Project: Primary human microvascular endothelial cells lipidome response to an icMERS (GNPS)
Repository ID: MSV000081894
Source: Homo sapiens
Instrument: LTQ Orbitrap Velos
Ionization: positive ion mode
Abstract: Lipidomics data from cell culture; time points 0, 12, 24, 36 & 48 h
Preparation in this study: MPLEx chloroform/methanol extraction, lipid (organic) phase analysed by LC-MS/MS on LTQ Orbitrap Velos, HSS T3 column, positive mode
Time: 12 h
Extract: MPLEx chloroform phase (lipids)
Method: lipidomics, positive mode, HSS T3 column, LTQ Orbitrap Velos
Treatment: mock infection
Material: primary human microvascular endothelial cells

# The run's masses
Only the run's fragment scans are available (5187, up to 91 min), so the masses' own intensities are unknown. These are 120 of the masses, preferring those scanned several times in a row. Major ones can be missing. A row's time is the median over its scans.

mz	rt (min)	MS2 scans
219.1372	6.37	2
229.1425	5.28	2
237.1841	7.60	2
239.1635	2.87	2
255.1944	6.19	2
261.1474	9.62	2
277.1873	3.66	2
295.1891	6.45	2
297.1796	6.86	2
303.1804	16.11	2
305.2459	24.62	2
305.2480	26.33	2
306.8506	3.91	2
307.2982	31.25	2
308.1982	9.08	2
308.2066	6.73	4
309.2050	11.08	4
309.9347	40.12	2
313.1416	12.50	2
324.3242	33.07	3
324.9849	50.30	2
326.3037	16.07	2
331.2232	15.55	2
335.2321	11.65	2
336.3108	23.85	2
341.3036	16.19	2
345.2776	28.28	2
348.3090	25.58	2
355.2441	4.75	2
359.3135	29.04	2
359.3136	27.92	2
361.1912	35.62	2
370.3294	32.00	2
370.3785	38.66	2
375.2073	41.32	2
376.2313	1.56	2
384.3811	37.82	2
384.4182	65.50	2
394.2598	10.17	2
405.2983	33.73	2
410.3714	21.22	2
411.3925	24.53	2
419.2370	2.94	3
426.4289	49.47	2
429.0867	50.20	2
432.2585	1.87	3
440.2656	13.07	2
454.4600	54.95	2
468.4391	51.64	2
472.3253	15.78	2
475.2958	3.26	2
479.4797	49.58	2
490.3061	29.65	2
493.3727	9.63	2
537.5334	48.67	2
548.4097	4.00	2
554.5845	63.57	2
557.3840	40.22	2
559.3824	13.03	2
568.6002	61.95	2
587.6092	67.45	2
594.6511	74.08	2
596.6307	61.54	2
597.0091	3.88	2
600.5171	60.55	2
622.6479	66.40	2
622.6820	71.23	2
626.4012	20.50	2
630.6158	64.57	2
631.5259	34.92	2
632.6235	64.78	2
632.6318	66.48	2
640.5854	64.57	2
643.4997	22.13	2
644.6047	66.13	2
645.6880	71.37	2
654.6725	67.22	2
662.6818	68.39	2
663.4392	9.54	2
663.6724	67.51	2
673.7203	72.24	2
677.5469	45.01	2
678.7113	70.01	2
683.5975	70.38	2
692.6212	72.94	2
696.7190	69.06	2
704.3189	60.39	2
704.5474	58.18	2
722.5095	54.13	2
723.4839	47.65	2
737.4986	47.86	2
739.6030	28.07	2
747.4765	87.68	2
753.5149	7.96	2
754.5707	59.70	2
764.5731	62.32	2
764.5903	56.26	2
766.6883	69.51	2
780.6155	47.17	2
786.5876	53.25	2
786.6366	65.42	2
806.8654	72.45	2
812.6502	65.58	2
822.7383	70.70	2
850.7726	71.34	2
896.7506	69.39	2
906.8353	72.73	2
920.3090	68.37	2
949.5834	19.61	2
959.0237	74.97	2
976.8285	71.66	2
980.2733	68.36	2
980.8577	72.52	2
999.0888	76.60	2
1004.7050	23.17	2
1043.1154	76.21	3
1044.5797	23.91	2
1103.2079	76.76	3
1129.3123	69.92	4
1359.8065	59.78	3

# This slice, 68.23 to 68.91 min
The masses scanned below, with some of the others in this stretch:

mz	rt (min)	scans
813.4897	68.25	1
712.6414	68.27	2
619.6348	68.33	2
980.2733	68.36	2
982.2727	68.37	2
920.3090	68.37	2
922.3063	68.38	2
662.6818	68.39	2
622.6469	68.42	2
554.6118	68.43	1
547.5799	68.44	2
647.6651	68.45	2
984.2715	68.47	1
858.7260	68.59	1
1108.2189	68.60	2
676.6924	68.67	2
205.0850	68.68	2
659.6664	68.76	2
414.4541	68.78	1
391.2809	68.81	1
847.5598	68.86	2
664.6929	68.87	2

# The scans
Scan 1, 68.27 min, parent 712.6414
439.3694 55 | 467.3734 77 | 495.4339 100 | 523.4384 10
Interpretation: Best ion formula, uncertain: C43H86NO6+. Some main peaks are unassigned, so the spectrum may be mixed.

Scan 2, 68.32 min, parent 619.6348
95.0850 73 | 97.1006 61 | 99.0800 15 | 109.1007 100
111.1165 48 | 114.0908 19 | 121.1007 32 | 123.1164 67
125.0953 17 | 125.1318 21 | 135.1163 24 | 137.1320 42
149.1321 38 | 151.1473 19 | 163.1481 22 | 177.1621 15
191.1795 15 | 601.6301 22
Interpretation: C42H83O2+; most likely C42H82O2 as [M+H]+. No structure assigned.
Fragment ions: 95.0850 = C7H11+; 97.1006 = C7H13+; 99.0800 = C6H11O+; 109.1007 = C8H13+; 111.1165 = C8H15+; 121.1007 = C9H13+; 123.1164 = C9H15+; 125.0953 = C8H13O+; 125.1318 = C9H17+; 135.1163 = C10H15+; 137.1320 = C10H17+; 149.1321 = C11H17+; 151.1473 = C11H19+; 163.1481 = C12H19+; 191.1795 = C14H23+

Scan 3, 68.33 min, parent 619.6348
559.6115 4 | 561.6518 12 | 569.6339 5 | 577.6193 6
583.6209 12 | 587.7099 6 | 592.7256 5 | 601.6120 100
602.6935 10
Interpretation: Likely inorganic or metal-containing ion.

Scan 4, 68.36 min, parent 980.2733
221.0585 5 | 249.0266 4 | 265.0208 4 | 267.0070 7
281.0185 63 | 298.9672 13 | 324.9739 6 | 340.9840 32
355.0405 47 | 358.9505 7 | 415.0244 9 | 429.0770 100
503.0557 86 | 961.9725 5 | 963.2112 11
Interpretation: Likely siloxane background ion. A better scan would help confirm this.

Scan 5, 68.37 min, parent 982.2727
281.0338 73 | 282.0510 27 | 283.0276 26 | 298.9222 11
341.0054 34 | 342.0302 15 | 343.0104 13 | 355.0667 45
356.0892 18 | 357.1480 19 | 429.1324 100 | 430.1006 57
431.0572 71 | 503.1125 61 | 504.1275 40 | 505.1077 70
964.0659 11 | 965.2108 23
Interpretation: Likely siloxane background ion. A better scan would help confirm this.

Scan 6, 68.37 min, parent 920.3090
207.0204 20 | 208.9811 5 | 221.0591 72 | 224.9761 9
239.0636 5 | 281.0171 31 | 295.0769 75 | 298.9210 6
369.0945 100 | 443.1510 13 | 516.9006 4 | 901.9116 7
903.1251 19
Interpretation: Likely siloxane background ion. A better scan would help confirm this.

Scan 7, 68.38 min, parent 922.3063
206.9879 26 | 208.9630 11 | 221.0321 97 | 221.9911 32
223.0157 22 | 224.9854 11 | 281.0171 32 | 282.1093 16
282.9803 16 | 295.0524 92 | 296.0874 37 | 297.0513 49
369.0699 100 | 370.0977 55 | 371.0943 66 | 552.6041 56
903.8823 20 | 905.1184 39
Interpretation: Likely siloxane background ion. A better scan would help confirm this.

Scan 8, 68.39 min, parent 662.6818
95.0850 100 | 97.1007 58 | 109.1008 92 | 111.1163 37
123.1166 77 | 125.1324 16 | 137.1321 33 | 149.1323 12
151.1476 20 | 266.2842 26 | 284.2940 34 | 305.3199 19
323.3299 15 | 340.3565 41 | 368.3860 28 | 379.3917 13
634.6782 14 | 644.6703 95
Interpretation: Mass differences fit H2O to 644.6703. Small ions: 151.1476 C11H19+, 149.1323 C11H17+, 137.1321 C10H17+, 125.1324 C9H17+, 123.1166 C9H15+, 111.1163 C8H15+, 109.1008 C8H13+, 97.1007 C7H13+, 95.0850 C7H11+. No formula scored well. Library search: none.

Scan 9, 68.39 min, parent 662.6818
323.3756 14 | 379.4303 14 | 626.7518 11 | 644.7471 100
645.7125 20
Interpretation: Likely inorganic or metal-containing ion.

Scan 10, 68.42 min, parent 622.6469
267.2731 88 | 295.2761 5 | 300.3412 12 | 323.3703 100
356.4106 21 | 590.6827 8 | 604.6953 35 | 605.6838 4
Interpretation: Best ion formula, uncertain: C41H84NO2+. A better scan would help confirm this.

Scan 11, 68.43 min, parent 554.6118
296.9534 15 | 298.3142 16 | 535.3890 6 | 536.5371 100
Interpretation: Likely inorganic or metal-containing ion.

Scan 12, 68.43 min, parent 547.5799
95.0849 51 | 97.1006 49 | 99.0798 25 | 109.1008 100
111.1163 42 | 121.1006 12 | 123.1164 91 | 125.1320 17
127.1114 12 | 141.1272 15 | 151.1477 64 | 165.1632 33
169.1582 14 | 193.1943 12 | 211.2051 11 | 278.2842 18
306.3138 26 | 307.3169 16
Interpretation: Best ion formula, uncertain: C38H75O+.
Fragment ions: 95.0849 = C7H11+; 97.1006 = C7H13+; 99.0798 = C6H11O+; 109.1008 = C8H13+; 111.1163 = C8H15+; 121.1006 = C9H13+; 123.1164 = C9H15+; 125.1320 = C9H17+; 127.1114 = C8H15O+; 141.1272 = C9H17O+; 151.1477 = C11H19+; 165.1632 = C12H21+; 169.1582 = C11H21O+; 193.1943 = C14H25+; 211.2051 = C14H27O+

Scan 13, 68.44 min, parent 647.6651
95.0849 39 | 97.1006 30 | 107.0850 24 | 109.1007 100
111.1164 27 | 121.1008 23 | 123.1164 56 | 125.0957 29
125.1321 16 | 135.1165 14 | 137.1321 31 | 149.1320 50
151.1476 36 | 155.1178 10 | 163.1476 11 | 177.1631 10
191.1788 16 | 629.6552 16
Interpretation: C44H87O2+; most likely C44H86O2 as [M+H]+. No structure assigned.
Fragment ions: 95.0849 = C7H11+; 97.1006 = C7H13+; 107.0850 = C8H11+; 109.1007 = C8H13+; 111.1164 = C8H15+; 121.1008 = C9H13+; 123.1164 = C9H15+; 125.0957 = C8H13O+; 125.1321 = C9H17+; 135.1165 = C10H15+; 137.1321 = C10H17+; 149.1320 = C11H17+; 151.1476 = C11H19+; 163.1476 = C12H19+; 177.1631 = C13H21+; 191.1788 = C14H23+; 629.6552 = C44H85O+ (loss of H2O)

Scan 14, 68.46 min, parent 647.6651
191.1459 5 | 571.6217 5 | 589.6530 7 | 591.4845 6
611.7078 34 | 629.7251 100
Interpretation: Likely inorganic or metal-containing ion.

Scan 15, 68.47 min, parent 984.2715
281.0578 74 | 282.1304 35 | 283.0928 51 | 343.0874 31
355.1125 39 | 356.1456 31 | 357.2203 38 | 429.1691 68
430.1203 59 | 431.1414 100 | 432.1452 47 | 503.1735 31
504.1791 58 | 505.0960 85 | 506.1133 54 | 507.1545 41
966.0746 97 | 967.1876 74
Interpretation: Likely siloxane background ion. A better scan would help confirm this.

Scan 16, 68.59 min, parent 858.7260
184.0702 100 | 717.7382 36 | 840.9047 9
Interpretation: Best ion formula, uncertain: C50H101NO7P+. A better scan would help confirm this.

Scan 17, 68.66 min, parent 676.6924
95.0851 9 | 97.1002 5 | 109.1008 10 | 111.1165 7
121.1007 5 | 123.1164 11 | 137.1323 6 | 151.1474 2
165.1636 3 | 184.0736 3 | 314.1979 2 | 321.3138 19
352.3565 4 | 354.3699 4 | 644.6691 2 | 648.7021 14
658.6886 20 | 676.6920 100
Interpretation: Best ion formula, uncertain: C45H90NO2+.
Fragment ions: 95.0851 = C7H11+; 97.1002 = C7H13+; 109.1008 = C8H13+; 111.1165 = C8H15+; 121.1007 = C9H13+; 123.1164 = C9H15+; 137.1323 = C10H17+; 151.1474 = C11H19+; 165.1636 = C12H21+; 321.3138 = C22H41O+; 352.3565 = C23H46NO+; 644.6691 = C44H86NO+ (loss of CH4O); 648.7021 = C44H90NO+ (loss of CO); 676.6920 = C45H90NO2+ precursor

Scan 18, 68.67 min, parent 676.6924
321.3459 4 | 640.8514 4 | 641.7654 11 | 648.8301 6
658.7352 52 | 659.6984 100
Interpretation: Likely inorganic or metal-containing ion.

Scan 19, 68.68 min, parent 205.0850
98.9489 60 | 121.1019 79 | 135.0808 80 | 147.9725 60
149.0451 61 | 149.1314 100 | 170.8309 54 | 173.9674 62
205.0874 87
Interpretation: Best ion formula, uncertain: C12H13O3+. The call may need more than this one scan.

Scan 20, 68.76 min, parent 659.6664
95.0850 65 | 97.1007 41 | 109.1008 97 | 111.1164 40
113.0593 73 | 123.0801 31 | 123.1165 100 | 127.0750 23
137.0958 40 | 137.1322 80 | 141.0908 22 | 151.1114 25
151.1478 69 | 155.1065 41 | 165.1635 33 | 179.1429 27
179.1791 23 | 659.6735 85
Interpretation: Formula candidates: C45H87O2+, score 0.88. If C45H87O2+: assigned product ions: 179.1791 C13H23+, 179.1429 C12H19O+, 165.1635 C12H21+, 155.1065 C9H15O2+, 151.1478 C11H19+, 151.1114 C10H15O+, 141.0908 C8H13O2+, 137.1322 C10H17+, 137.0958 C9H13O+, 127.0750 C7H11O2+, 123.1165 C9H15+, 123.0801 C8H11O+, 113.0593 C6H9O2+, 111.1164 C8H15+, 109.1008 C8H13+, 97.1007 C7H13+, 95.0850 C7H11+. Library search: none.

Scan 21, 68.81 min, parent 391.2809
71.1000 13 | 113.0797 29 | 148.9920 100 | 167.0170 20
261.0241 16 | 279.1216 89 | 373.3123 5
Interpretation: Best ion formula, uncertain: C22H40NaO4+. A better scan would help confirm this. Some main peaks are unassigned, so the spectrum may be mixed.

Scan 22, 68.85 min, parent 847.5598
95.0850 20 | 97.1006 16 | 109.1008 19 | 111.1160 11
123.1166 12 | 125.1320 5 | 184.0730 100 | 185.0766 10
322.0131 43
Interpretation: Small ions: 125.1320 C9H17+, 123.1166 C9H15+, 111.1160 C8H15+, 109.1008 C8H13+, 97.1006 C7H13+, 95.0850 C7H11+. No formula scored well. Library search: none.

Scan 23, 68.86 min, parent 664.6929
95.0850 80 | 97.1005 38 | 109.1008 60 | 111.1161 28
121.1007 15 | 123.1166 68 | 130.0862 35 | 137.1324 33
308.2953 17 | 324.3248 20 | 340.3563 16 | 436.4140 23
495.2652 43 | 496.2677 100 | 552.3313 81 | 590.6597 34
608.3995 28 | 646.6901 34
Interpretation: Best ion formula, uncertain: C44H90NO2+. A better scan would help confirm this.
Fragment ions: 95.0850 = C7H11+; 97.1005 = C7H13+; 109.1008 = C8H13+; 111.1161 = C8H15+; 121.1007 = C9H13+; 123.1166 = C9H15+; 130.0862 = C6H12NO2+; 137.1324 = C10H17+; 308.2953 = C20H38NO+; 324.3248 = C21H42NO+; 340.3563 = C22H46NO+; 590.6597 = C41H84N+ (loss of C3H6O2)

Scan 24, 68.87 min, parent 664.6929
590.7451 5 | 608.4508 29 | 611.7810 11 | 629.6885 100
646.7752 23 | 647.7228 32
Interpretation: Composition C44H90NO2+; not identified further. A better scan would help confirm this.

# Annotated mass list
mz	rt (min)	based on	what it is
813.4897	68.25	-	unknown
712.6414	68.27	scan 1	tentatively C43H86NO6+ (the spectrum may be mixed)
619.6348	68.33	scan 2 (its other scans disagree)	probably C42H82O2 [M+H]+
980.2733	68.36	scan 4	probably a siloxane background ion
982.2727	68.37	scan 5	probably a siloxane background ion
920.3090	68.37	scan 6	probably a siloxane background ion
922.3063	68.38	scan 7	probably a siloxane background ion
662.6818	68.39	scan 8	unknown
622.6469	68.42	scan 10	tentatively C41H84NO2+
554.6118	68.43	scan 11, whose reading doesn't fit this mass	unknown
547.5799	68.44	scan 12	tentatively C38H75O+
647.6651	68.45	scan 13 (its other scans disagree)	probably C44H86O2 [M+H]+
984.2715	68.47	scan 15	probably a siloxane background ion
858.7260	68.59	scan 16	tentatively C50H101NO7P+
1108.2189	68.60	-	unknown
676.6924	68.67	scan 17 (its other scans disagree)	tentatively C45H90NO2+
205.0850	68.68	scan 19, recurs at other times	tentatively C12H13O3+ (perhaps background, or a peak's tail)
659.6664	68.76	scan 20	unknown
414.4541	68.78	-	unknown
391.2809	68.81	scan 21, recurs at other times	tentatively C22H40NaO4+ (the spectrum may be mixed) (perhaps background, or a peak's tail)
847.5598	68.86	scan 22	unknown
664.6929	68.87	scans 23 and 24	tentatively C44H90NO2+